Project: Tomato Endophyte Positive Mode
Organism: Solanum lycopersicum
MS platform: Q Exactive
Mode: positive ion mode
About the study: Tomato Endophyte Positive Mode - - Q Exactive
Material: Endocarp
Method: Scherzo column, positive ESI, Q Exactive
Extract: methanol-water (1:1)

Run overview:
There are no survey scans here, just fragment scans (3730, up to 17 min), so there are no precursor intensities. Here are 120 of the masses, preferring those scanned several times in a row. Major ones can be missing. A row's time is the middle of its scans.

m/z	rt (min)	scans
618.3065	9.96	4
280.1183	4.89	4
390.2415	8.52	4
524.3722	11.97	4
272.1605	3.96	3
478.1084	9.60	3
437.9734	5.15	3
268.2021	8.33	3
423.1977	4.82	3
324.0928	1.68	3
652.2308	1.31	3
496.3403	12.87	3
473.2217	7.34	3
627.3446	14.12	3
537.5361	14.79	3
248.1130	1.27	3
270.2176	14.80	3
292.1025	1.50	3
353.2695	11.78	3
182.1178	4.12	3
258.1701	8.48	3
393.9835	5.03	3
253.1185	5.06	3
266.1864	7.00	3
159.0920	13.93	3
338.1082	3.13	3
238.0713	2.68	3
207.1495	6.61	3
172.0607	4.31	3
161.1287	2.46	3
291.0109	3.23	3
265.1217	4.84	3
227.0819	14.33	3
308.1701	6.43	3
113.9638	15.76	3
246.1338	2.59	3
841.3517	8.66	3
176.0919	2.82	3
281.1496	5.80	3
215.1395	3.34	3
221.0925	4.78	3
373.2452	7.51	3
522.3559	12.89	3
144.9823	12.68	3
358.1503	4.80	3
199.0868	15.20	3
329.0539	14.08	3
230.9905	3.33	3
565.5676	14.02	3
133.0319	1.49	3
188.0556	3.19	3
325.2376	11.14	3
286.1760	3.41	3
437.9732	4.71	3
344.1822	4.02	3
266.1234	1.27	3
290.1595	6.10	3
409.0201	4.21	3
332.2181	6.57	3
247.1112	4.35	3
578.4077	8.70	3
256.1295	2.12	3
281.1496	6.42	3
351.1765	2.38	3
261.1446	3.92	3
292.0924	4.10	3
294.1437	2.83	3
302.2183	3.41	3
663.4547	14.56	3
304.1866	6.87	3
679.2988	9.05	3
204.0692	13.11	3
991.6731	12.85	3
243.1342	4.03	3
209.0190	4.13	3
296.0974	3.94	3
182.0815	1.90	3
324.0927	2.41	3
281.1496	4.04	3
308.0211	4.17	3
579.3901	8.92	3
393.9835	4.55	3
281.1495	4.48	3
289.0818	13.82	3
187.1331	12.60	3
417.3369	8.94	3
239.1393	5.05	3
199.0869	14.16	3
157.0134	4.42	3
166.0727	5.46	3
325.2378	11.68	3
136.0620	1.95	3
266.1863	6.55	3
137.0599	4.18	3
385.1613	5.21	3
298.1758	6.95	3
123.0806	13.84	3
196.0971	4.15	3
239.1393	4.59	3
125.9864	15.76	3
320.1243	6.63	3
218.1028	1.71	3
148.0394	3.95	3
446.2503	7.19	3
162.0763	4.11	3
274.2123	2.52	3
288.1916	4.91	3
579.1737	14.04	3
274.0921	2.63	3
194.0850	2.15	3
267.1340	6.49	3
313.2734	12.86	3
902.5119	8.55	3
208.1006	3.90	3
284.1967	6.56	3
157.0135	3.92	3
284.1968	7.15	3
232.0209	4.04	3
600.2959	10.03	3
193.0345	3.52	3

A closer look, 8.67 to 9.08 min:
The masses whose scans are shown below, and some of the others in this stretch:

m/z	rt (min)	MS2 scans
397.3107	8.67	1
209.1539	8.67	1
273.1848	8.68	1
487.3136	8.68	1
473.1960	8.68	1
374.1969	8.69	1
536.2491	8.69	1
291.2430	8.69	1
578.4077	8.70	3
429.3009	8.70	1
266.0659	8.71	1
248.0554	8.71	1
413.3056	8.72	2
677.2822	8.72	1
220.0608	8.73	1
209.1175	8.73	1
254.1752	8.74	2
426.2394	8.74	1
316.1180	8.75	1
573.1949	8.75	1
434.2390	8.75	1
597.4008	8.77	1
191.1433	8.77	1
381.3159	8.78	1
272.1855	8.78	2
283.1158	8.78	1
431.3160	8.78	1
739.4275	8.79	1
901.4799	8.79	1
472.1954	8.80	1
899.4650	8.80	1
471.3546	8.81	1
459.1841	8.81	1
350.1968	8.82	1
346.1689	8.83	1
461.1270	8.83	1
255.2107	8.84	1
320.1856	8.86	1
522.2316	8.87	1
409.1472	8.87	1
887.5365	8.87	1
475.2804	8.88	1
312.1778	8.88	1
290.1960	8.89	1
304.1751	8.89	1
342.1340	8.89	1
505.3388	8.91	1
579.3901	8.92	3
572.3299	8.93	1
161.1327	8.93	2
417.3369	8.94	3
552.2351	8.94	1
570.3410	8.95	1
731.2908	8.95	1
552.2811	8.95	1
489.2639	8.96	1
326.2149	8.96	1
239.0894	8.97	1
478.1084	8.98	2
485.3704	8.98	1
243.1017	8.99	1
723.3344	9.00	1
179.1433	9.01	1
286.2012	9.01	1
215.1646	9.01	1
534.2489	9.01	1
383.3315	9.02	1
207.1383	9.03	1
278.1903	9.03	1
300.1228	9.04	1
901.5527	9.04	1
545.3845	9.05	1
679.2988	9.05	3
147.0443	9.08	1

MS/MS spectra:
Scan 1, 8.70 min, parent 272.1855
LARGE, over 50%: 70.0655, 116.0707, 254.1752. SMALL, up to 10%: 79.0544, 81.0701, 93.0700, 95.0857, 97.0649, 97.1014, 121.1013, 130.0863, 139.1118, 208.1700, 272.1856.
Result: Ion formula C14H26NO4+; adduct and structure open. Class: Carboxylic acids and derivatives.
Fragment ions:
- 272.1856: C14H26NO4+ (precursor)
- 254.1752: C14H24NO3+ (loss of H2O)
- 139.1118: C9H15O+
- 121.1013: C9H13+
- 116.0707: C5H10NO2+
- 95.0857: C7H11+
- 93.0700: C7H9+
- 81.0701: C6H9+
- 70.0655: C4H8N+

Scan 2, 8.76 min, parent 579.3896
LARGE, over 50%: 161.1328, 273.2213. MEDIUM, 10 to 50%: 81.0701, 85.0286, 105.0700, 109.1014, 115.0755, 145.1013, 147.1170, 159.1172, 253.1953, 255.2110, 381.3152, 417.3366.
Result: [M+H]+ of C33H54O8; probably Timosaponin a1, CC1CCC2(OC1)OC1CC3C4CCC5CC(OC6OC(CO)C(O)C(O)C6O)CCC5(C)C4CCC3(C)C1C2C or a near isomer.
Candidates, with the chance of each:
- 0.09 Timosaponin a1, CC1CCC2(OC1)OC1CC3C4CCC5CC(OC6OC(CO)C(O)C(O)C6O)CCC5(C)C4CCC3(C)C1C2C as [M+H]+
- 0.04 Asparagoside B, CC(CCC1(O)OC2CC3C4CCC5CC(O)CCC5(C)C4CCC3(C)C2C1C)COC1OC(CO)C(O)C(O)C1O as [M+H-H2O]+
- 0.04 CC1CCC2(OC1)OC1CC3C4CCC5CC(OC(O)C(O)=C(O)C(O)CCO)CCC5(C)C4CCC3(C)C1C2C as [M+H]+
- 0.83 something else
Fragment ions:
- 417.3366: C27H45O3+
- 381.3152: C27H41O+
- 273.2213: C19H29O+
- 255.2110: C19H27+
- 253.1953: C19H25+
- 161.1328: C12H17+
- 159.1172: C12H15+
- 147.1170: C11H15+
- 145.1013: C11H13+
- 115.0755: C6H11O2+
- 109.1014: C8H13+
- 105.0700: C8H9+
- 85.0286: C4H5O2+
- 81.0701: C6H9+

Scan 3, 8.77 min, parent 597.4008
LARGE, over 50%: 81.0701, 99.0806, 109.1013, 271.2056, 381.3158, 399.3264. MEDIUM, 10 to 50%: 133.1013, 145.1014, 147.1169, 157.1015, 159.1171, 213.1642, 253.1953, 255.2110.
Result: C33H57O9+; most likely C33H56O9 as [M+H]+. No structure assigned.
Fragment ions:
- 399.3264: C27H43O2+
- 271.2056: C19H27O+
- 255.2110: C19H27+
- 253.1953: C19H25+
- 213.1642: C16H21+
- 159.1171: C12H15+
- 157.1015: C12H13+
- 147.1169: C11H15+
- 145.1014: C11H13+
- 133.1013: C10H13+
- 109.1013: C8H13+
- 99.0806: C6H11O+
- 81.0701: C6H9+

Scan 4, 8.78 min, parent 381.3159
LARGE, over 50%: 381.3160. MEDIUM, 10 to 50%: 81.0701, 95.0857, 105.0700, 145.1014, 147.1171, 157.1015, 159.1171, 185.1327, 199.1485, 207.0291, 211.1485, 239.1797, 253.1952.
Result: Ion formula C27H41O+; adduct and structure open.
Fragment ions:
- 381.3160: C27H41O+ (precursor)
- 253.1952: C19H25+
- 239.1797: C18H23+
- 211.1485: C16H19+
- 199.1485: C15H19+
- 185.1327: C14H17+
- 159.1171: C12H15+
- 157.1015: C12H13+
- 147.1171: C11H15+
- 145.1014: C11H13+
- 105.0700: C8H9+
- 95.0857: C7H11+
- 81.0701: C6H9+

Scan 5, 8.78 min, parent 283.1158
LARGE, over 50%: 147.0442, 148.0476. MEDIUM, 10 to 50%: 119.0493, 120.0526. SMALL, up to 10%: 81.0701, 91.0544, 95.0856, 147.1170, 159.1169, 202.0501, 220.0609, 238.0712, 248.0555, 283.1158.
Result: Ion formula probably C12H20NaO6+. This scan alone may not settle the call.

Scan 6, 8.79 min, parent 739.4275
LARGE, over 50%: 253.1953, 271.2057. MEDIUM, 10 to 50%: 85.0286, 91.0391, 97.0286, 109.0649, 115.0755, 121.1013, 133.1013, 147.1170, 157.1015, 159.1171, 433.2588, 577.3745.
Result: C39H63O13+; most likely C39H62O13 as [M+H]+. No structure assigned.
Candidates, with the chance of each:
- 0.10 Melongoside F, CC1CCC2(OC1)OC1CC3C4CC=C5CC(OC6OC(CO)C(O)C(O)C6OC6OC(CO)C(O)C(O)C6O)CCC5(C)C4CCC3(C)C1C2C as [M+H]+
- 0.05 Funkioside C, CC1CCC2(OC1)OC1CC3C4CC=C5CC(OC6OC(CO)C(OC7OC(CO)C(O)C(O)C7O)C(O)C6O)CCC5(C)C4CCC3(C)C1C2C as [M+H]+
- 0.05 CC(CCC1(O)OC2CC3C4CC=C5CC(OC6OC(CO)C(O)C(O)C6O)CCC5(C)C4CCC3(C)C2C1C)COC1OC(CO)C(O)C(O)C1O as [M+H-H2O]+
- 0.80 something else
Fragment ions:
- 577.3745: C33H53O8+
- 433.2588: C25H37O6+
- 271.2057: C19H27O+
- 253.1953: C19H25+
- 159.1171: C12H15+
- 157.1015: C12H13+
- 147.1170: C11H15+
- 133.1013: C10H13+
- 121.1013: C9H13+
- 115.0755: C6H11O2+
- 109.0649: C7H9O+
- 97.0286: C5H5O2+
- 91.0391: C3H7O3+
- 85.0286: C4H5O2+

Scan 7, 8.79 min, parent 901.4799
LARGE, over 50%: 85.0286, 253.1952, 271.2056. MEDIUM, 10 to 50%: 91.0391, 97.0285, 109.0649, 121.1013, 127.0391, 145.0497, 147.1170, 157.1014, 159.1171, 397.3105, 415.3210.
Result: Level 3: related to the [M+H-H2O]+ ion of Protodeltonin, CC(CCC1(O)OC2CC3C4CC=C5CC(OC6OC(CO)C(OC7OC(CO)C(O)C(O)C7O)C(O)C6OC6OC(C)C(O)C(O)C6O)CCC5(C)C4CCC3(C)C2C1C)COC1OC(CO)C(O)C(O)C1O, with -C6H10O4 (-146.0579 Da). 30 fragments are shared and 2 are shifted. Ion formula C45H73O18+. The link is tentative.
Fragment ions:
- 415.3210: C27H43O3+
- 397.3105: C27H41O2+
- 271.2056: C19H27O+
- 253.1952: C19H25+
- 159.1171: C12H15+
- 157.1014: C12H13+
- 147.1170: C11H15+
- 145.0497: C6H9O4+
- 127.0391: C6H7O3+
- 121.1013: C9H13+
- 109.0649: C7H9O+
- 97.0285: C5H5O2+
- 85.0286: C4H5O2+

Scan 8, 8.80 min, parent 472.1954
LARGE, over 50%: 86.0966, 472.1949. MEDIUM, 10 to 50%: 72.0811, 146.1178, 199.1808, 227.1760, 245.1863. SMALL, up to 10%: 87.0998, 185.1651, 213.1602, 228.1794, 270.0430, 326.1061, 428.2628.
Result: By mass alone: 146.1178 C7H16NO2+, 86.0966 C5H12N+, 72.0811 C4H10N+.

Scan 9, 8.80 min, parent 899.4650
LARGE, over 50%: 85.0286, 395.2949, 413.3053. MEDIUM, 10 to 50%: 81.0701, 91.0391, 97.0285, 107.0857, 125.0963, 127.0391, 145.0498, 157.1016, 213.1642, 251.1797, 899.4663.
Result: Ion formula C45H71O18+; adduct and structure open. Class: Steroids and steroid derivatives.
Fragment ions:
- 899.4663: C45H71O18+ (precursor)
- 413.3053: C27H41O3+
- 395.2949: C27H39O2+
- 251.1797: C19H23+
- 213.1642: C16H21+
- 157.1016: C12H13+
- 145.0498: C6H9O4+
- 127.0391: C6H7O3+
- 125.0963: C8H13O+
- 107.0857: C8H11+
- 97.0285: C5H5O2+
- 91.0391: C3H7O3+
- 85.0286: C4H5O2+
- 81.0701: C6H9+

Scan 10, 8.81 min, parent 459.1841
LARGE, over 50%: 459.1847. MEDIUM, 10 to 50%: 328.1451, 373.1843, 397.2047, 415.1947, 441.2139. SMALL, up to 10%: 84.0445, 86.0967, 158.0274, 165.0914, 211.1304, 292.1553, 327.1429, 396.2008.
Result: Precursor loses CO2 to 415.1947, C3H2O3 to 373.1843, C5H8O4 to 327.1429. By mass alone: 86.0967 C5H12N+, 84.0445 C4H6NO+.

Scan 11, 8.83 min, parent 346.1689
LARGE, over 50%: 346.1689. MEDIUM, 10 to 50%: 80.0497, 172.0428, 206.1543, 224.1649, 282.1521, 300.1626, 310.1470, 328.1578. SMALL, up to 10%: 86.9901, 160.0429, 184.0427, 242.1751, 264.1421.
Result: C16H28NO5S+; most likely C16H27NO5S as [M+H]+. No structure assigned.
Fragment ions:
- 346.1689: C16H28NO5S+ (precursor)
- 328.1578: C16H26NO4S+ (loss of H2O)
- 310.1470: C16H24NO3S+ (loss of 2 H2O)
- 300.1626: C15H26NO3S+ (loss of CH2O2)
- 282.1521: C15H24NO2S+ (loss of CH2O2 + H2O)
- 264.1421: C15H22NOS+
- 242.1751: C13H24NO3+
- 224.1649: C13H22NO2+
- 206.1543: C13H20NO+
- 184.0427: C8H10NO2S+
- 172.0428: C7H10NO2S+
- 160.0429: C6H10NO2S+
- 86.9901: C3H3OS+
- 80.0497: C5H6N+

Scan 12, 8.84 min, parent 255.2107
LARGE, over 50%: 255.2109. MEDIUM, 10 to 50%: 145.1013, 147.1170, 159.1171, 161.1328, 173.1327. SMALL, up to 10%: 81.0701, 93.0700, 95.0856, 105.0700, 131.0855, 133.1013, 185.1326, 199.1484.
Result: Ion formula C19H27+; adduct and structure open. Class: Steroids and steroid derivatives.
Fragment ions:
- 255.2109: C19H27+ (precursor)
- 199.1484: C15H19+ (loss of C4H8)
- 185.1326: C14H17+ (loss of C5H10)
- 173.1327: C13H17+ (loss of C6H10)
- 161.1328: C12H17+ (loss of C7H10)
- 159.1171: C12H15+ (loss of C7H12)
- 147.1170: C11H15+
- 145.1013: C11H13+
- 133.1013: C10H13+
- 131.0855: C10H11+
- 105.0700: C8H9+
- 95.0856: C7H11+
- 93.0700: C7H9+
- 81.0701: C6H9+

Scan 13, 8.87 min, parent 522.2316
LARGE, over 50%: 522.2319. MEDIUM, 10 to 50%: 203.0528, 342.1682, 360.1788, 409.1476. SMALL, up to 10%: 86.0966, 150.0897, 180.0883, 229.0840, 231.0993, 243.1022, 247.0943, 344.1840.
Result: C24H37NNaO10+; most likely C24H37NO10 as [M+Na]+. No structure assigned.
Fragment ions:
- 522.2319: C24H37NNaO10+ (precursor)
- 409.1476: C18H26NaO9+
- 360.1788: C18H27NNaO5+
- 344.1840: C18H27NNaO4+
- 342.1682: C18H25NNaO4+
- 247.0943: C12H16NaO4+
- 229.0840: C12H14NaO3+
- 203.0528: C6H12NaO6+
- 150.0897: C7H13NNaO+
- 86.0966: C5H12N+

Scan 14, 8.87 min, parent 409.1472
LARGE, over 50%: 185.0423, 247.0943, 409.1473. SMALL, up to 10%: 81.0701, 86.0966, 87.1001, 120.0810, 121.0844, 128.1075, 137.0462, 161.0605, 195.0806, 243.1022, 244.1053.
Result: C18H26NaO9+; most likely C18H26O9 as [M+Na]+. No structure assigned.
Fragment ions:
- 409.1473: C18H26NaO9+ (precursor)
- 247.0943: C12H16NaO4+
- 243.1022: C15H15O3+
- 185.0423: C6H10NaO5+

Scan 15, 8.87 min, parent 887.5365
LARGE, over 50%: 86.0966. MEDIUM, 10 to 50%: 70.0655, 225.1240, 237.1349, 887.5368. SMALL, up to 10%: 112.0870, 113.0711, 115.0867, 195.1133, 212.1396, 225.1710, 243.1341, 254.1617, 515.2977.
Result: Ion formula probably C43H71N10O10+.
Fragment ions:
- 887.5368: C43H71N10O10+ (precursor)
- 254.1617: C11H20N5O2+
- 237.1349: C11H17N4O2+
- 225.1240: C11H17N2O3+
- 115.0867: C5H11N2O+
- 113.0711: C5H9N2O+
- 112.0870: C5H10N3+
- 86.0966: C5H12N+
- 70.0655: C4H8N+

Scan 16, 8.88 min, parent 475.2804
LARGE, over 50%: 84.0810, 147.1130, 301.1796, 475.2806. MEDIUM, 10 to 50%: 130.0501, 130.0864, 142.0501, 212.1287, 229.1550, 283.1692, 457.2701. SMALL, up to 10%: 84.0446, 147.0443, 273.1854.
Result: Ion formula probably C26H39N2O6+.
Fragment ions:
- 475.2806: C26H39N2O6+ (precursor)
- 457.2701: C26H37N2O5+ (loss of H2O)
- 301.1796: C19H25O3+
- 283.1692: C19H23O2+
- 273.1854: C18H25O2+
- 229.1550: C11H21N2O3+
- 212.1287: C11H18NO3+
- 147.1130: C6H15N2O2+
- 147.0443: C9H7O2+
- 142.0501: C6H8NO3+
- 130.0864: C6H12NO2+
- 130.0501: C5H8NO3+
- 84.0810: C5H10N+
- 84.0446: C4H6NO+

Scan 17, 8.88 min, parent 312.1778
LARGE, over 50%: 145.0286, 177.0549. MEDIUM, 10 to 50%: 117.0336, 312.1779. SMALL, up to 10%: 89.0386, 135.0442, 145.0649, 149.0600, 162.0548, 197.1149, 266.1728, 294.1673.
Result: Ion formula C14H27NNaO5+; adduct and structure open. Another ion of the same compound would help confirm this.

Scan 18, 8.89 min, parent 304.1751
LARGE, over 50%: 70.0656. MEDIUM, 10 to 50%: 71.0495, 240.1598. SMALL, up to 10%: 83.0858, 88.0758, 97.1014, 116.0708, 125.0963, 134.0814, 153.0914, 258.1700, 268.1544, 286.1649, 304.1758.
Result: C14H26NO6+; most likely C14H25NO6 as [M+H]+. No structure assigned.
Candidates for C14H25NO6 [M+H]+, with the chance of each:
- 0.11 O=C(O)CCCCCCCC(=O)NC(CCCO)C(=O)O (in silico)
- 0.89 something else
Fragment ions:
- 304.1758: C14H26NO6+ (precursor)
- 286.1649: C14H24NO5+ (loss of H2O)
- 258.1700: C13H24NO4+ (loss of CH2O2)
- 240.1598: C13H22NO3+ (loss of CH2O2 + H2O)
- 134.0814: C5H12NO3+
- 125.0963: C8H13O+
- 116.0708: C5H10NO2+
- 71.0495: C4H7O+
- 70.0656: C4H8N+

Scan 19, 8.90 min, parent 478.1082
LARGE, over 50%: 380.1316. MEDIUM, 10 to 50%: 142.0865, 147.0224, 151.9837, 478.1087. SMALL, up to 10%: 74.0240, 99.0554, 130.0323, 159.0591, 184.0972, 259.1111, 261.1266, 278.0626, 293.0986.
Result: Precursor loses H3PO4 to 380.1316. By mass alone: 142.0865 C7H12NO2+, 99.0554 C4H7N2O+.

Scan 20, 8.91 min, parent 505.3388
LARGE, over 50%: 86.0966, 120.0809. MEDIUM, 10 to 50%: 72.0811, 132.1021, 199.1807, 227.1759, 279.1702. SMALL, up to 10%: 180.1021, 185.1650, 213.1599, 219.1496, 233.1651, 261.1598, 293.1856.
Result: C27H45N4O5+; most likely C27H44N4O5 as [M+H]+. No structure assigned. Class: Polypeptides.
Fragment ions:
- 293.1856: C16H25N2O3+
- 279.1702: C15H23N2O3+
- 261.1598: C15H21N2O2+
- 233.1651: C14H21N2O+
- 227.1759: C12H23N2O2+
- 219.1496: C13H19N2O+
- 213.1599: C11H21N2O2+
- 199.1807: C11H23N2O+
- 185.1650: C10H21N2O+
- 180.1021: C10H14NO2+
- 132.1021: C6H14NO2+
- 120.0809: C8H10N+
- 86.0966: C5H12N+
- 72.0811: C4H10N+

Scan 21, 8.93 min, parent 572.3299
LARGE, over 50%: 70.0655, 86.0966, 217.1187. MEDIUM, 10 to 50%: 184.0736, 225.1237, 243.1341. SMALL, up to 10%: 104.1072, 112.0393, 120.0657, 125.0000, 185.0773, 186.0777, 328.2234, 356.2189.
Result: C26H46N5O9+; most likely C26H45N5O9 as [M+H]+. No structure assigned.
Fragment ions:
- 243.1341: C11H19N2O4+
- 225.1237: C11H17N2O3+
- 217.1187: C9H17N2O4+
- 86.0966: C5H12N+
- 70.0655: C4H8N+

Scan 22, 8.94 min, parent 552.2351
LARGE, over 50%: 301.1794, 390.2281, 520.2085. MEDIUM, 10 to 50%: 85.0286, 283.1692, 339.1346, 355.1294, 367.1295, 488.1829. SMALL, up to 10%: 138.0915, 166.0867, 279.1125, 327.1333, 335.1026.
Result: C29H34N3O8+; most likely C29H33N3O8 as [M+H]+. No structure assigned. This scan alone may not settle the call.
Fragment ions:
- 520.2085: C28H30N3O7+ (loss of CH4O)
- 488.1829: C27H26N3O6+
- 367.1295: C20H19N2O5+
- 355.1294: C19H19N2O5+
- 339.1346: C19H19N2O4+
- 335.1026: C19H15N2O4+
- 327.1333: C18H19N2O4+
- 301.1794: C19H25O3+
- 283.1692: C19H23O2+
- 279.1125: C17H15N2O2+
- 166.0867: C9H12NO2+
- 138.0915: C8H12NO+
- 85.0286: C4H5O2+

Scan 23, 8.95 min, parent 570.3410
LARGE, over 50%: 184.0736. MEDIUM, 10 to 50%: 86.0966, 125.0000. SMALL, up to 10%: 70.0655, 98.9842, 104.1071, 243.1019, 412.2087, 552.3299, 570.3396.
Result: Tentatively the lipid LPC 18:1;O3 (C26H52NO10P, [M+H]+). This scan alone may not settle the call.
Fragment ions:
- 570.3396: C26H53NO10P+ (precursor)
- 184.0736: C5H15NO4P+
- 125.0000: C2H6O4P+
- 86.0966: C5H12N+

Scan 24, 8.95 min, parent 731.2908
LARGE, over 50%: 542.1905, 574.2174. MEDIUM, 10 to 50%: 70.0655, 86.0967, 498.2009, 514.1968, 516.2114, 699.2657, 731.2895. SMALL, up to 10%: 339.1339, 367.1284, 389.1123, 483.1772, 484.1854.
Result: Precursor loses CH4O to 699.2657. By mass alone: 86.0967 C5H12N+, 70.0655 C4H8N+.

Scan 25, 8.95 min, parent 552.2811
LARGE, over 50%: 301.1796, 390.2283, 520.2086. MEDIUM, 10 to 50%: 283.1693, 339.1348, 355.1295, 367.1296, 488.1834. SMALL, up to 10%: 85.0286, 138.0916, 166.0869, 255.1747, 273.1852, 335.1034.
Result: C28H42NO10+; most likely C28H41NO10 as [M+H]+. No structure assigned.
Fragment ions:
- 390.2283: C22H32NO5+
- 301.1796: C19H25O3+
- 283.1693: C19H23O2+
- 273.1852: C18H25O2+
- 255.1747: C18H23O+
- 166.0869: C9H12NO2+
- 138.0916: C8H12NO+
- 85.0286: C4H5O2+

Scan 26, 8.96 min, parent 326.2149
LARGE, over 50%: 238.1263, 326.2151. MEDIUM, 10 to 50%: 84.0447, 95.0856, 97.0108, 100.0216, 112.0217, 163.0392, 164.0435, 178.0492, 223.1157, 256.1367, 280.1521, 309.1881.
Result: Ion formula C18H32NO2S+; adduct and structure open.
Fragment ions:
- 326.2151: C18H32NO2S+ (precursor)
- 309.1881: C18H29O2S+ (loss of NH3)
- 256.1367: C13H22NO2S+ (loss of C5H10)
- 238.1263: C13H20NOS+ (loss of C5H12O)
- 223.1157: C13H19OS+
- 112.0217: C5H6NS+
- 100.0216: C4H6NS+
- 97.0108: C5H5S+
- 95.0856: C7H11+
- 84.0447: C4H6NO+

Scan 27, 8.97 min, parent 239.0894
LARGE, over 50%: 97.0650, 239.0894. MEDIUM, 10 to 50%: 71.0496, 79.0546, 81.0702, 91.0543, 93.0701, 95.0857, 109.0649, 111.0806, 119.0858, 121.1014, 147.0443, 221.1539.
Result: C10H16NaO5+; most likely C10H16O5 as [M+Na]+. No structure assigned.
Fragment ions:
- 239.0894: C10H16NaO5+ (precursor)
- 147.0443: C9H7O2+
- 121.1014: C9H13+
- 119.0858: C9H11+
- 111.0806: C7H11O+
- 109.0649: C7H9O+
- 97.0650: C6H9O+
- 95.0857: C7H11+
- 93.0701: C7H9+
- 91.0543: C7H7+
- 81.0702: C6H9+
- 79.0546: C6H7+
- 71.0496: C4H7O+

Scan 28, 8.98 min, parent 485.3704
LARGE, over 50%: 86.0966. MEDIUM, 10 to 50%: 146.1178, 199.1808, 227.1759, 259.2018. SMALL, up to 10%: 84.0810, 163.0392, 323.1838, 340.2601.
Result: [M+H]+ of C25H48N4O5; a weak lead is COC(=O)C(CC(C)C)NC(=O)C(CC(C)C)NC(=O)C(CC(C)C)NC(=O)C(N)CC(C)C or something close to it.
Candidates for C25H48N4O5 [M+H]+, with the chance of each:
- 0.34 COC(=O)C(CC(C)C)NC(=O)C(CC(C)C)NC(=O)C(CC(C)C)NC(=O)C(N)CC(C)C
- 0.66 something else
Fragment ions:
- 259.2018: C13H27N2O3+
- 227.1759: C12H23N2O2+
- 199.1808: C11H23N2O+
- 146.1178: C7H16NO2+
- 86.0966: C5H12N+

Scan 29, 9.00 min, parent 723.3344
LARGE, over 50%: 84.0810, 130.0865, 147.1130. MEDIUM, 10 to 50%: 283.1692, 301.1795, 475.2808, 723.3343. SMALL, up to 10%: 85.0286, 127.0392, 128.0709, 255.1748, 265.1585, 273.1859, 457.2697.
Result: Tentative formulas, best first: C35H51N2O14+ 0.60. If right, neutral C35H50N2O14, [M+H]+. If C35H51N2O14+: assigned product ions: 475.2808 C26H39N2O6+, 457.2697 C26H37N2O5+, 301.1795 C19H25O3+, 283.1692 C19H23O2+, 273.1859 C18H25O2+, 265.1585 C19H21O+, 255.1748 C18H23O+, 147.1130 C6H15N2O2+, 130.0865 C6H12NO2+, 127.0392 C6H7O3+, 85.0286 C4H5O2+, 84.0810 C5H10N+.

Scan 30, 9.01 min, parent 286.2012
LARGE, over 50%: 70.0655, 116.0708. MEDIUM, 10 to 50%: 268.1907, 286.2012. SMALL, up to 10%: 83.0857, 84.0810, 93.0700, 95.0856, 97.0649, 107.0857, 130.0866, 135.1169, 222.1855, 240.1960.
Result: Ion formula C15H28NO4+; adduct and structure open.
Fragment ions:
- 286.2012: C15H28NO4+ (precursor)
- 268.1907: C15H26NO3+ (loss of H2O)
- 240.1960: C14H26NO2+ (loss of CH2O2)
- 116.0708: C5H10NO2+
- 70.0655: C4H8N+

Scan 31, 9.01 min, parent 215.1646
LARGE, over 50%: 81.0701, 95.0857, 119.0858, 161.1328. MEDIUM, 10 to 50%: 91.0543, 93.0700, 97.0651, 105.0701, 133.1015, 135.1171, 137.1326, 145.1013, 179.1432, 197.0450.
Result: Precursor loses 2 H2O to 179.1432, 3 H2O to 161.1328. By mass alone: 137.1326 C10H17+, 97.0651 C6H9O+, 95.0857 C7H11+, 81.0701 C6H9+.

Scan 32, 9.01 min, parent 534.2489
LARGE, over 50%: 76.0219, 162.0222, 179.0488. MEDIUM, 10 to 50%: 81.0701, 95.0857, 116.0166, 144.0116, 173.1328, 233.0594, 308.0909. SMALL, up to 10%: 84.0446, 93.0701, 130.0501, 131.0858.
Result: C23H40N3O9S+; most likely C23H39N3O9S as [M+H]+. No structure assigned.
Fragment ions:
- 308.0909: C10H18N3O6S+
- 173.1328: C13H17+
- 162.0222: C5H8NO3S+
- 144.0116: C5H6NO2S+
- 131.0858: C10H11+
- 130.0501: C5H8NO3+
- 116.0166: C4H6NOS+
- 95.0857: C7H11+
- 93.0701: C7H9+
- 84.0446: C4H6NO+
- 81.0701: C6H9+
- 76.0219: C2H6NS+

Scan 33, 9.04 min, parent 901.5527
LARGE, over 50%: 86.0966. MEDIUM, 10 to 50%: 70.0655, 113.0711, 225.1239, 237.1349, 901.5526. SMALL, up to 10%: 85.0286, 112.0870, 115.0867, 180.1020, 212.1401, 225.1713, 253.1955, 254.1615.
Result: By mass alone: 115.0867 C5H11N2O+, 113.0711 C5H9N2O+, 86.0966 C5H12N+, 70.0655 C4H8N+.

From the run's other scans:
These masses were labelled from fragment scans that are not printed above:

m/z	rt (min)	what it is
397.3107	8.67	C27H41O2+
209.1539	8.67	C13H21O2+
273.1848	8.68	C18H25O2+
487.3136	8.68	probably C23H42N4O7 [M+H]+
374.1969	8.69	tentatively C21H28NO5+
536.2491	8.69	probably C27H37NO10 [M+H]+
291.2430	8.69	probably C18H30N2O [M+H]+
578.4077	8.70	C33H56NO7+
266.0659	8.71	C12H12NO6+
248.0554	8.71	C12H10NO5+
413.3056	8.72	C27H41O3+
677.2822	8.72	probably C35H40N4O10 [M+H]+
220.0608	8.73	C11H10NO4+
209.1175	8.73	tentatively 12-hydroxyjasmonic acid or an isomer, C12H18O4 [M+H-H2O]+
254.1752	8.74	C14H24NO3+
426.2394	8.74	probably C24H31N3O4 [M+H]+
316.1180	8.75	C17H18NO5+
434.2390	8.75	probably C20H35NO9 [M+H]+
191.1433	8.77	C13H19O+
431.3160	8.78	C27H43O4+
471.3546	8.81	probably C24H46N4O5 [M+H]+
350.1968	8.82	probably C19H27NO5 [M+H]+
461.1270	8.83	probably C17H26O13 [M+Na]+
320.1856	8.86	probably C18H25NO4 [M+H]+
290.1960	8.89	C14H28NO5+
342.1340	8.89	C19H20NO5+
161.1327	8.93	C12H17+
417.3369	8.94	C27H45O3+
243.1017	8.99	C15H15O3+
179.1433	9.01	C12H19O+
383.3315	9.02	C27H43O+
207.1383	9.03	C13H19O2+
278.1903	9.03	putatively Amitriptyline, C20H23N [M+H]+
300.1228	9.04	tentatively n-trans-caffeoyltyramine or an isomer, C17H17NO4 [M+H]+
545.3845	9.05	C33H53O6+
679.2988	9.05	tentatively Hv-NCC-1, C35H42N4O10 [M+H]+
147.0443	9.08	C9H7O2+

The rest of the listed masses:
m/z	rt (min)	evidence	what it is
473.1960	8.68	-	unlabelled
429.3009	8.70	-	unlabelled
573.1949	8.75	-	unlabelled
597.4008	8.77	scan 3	probably C33H56O9 [M+H]+
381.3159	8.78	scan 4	C27H41O+
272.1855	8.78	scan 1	C14H26NO4+
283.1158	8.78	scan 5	tentatively C12H20NaO6+
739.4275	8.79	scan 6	probably C39H62O13 [M+H]+
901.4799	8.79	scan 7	C45H73O18+
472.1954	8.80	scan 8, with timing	probably [M+K]+ of the molecule that gives 434.2390 (C20H35NO9)
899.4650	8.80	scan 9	C45H71O18+
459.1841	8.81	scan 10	unlabelled
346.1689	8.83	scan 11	probably C16H27NO5S [M+H]+
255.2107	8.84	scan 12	C19H27+
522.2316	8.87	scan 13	probably C24H37NO10 [M+Na]+
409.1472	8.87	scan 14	probably C18H26O9 [M+Na]+
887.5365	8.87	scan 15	tentatively C43H71N10O10+
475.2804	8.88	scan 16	tentatively C26H39N2O6+
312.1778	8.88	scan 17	probably C14H27NNaO5+
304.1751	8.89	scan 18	probably C14H25NO6 [M+H]+
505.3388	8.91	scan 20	probably C27H44N4O5 [M+H]+
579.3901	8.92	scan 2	likely Timosaponin a1 or an isomer, C33H54O8 [M+H]+
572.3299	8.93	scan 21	probably C26H45N5O9 [M+H]+
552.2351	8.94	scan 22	probably C29H33N3O8 [M+H]+
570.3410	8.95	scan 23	tentatively LPC 18:1;O3, C26H52NO10P [M+H]+
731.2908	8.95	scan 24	unlabelled
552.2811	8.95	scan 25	probably C28H41NO10 [M+H]+
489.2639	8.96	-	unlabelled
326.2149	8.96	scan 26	C18H32NO2S+
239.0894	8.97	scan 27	probably C10H16O5 [M+Na]+
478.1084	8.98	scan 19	unlabelled
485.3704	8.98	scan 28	tentatively COC(=O)C(CC(C)C)NC(=O)C(CC(C)C)NC(=O)C(CC(C)C)NC(=O)C(N)CC(C)C or an isomer, C25H48N4O5 [M+H]+
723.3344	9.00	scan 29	unlabelled
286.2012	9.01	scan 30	C15H28NO4+
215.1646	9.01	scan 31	unlabelled
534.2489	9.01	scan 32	probably C23H39N3O9S [M+H]+
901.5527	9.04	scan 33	unlabelled

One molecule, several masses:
- At 8.75 min, 2 masses probably come from one molecule, C20H35NO9: 434.2390 [M+H]+ and 472.1954 [M+K]+.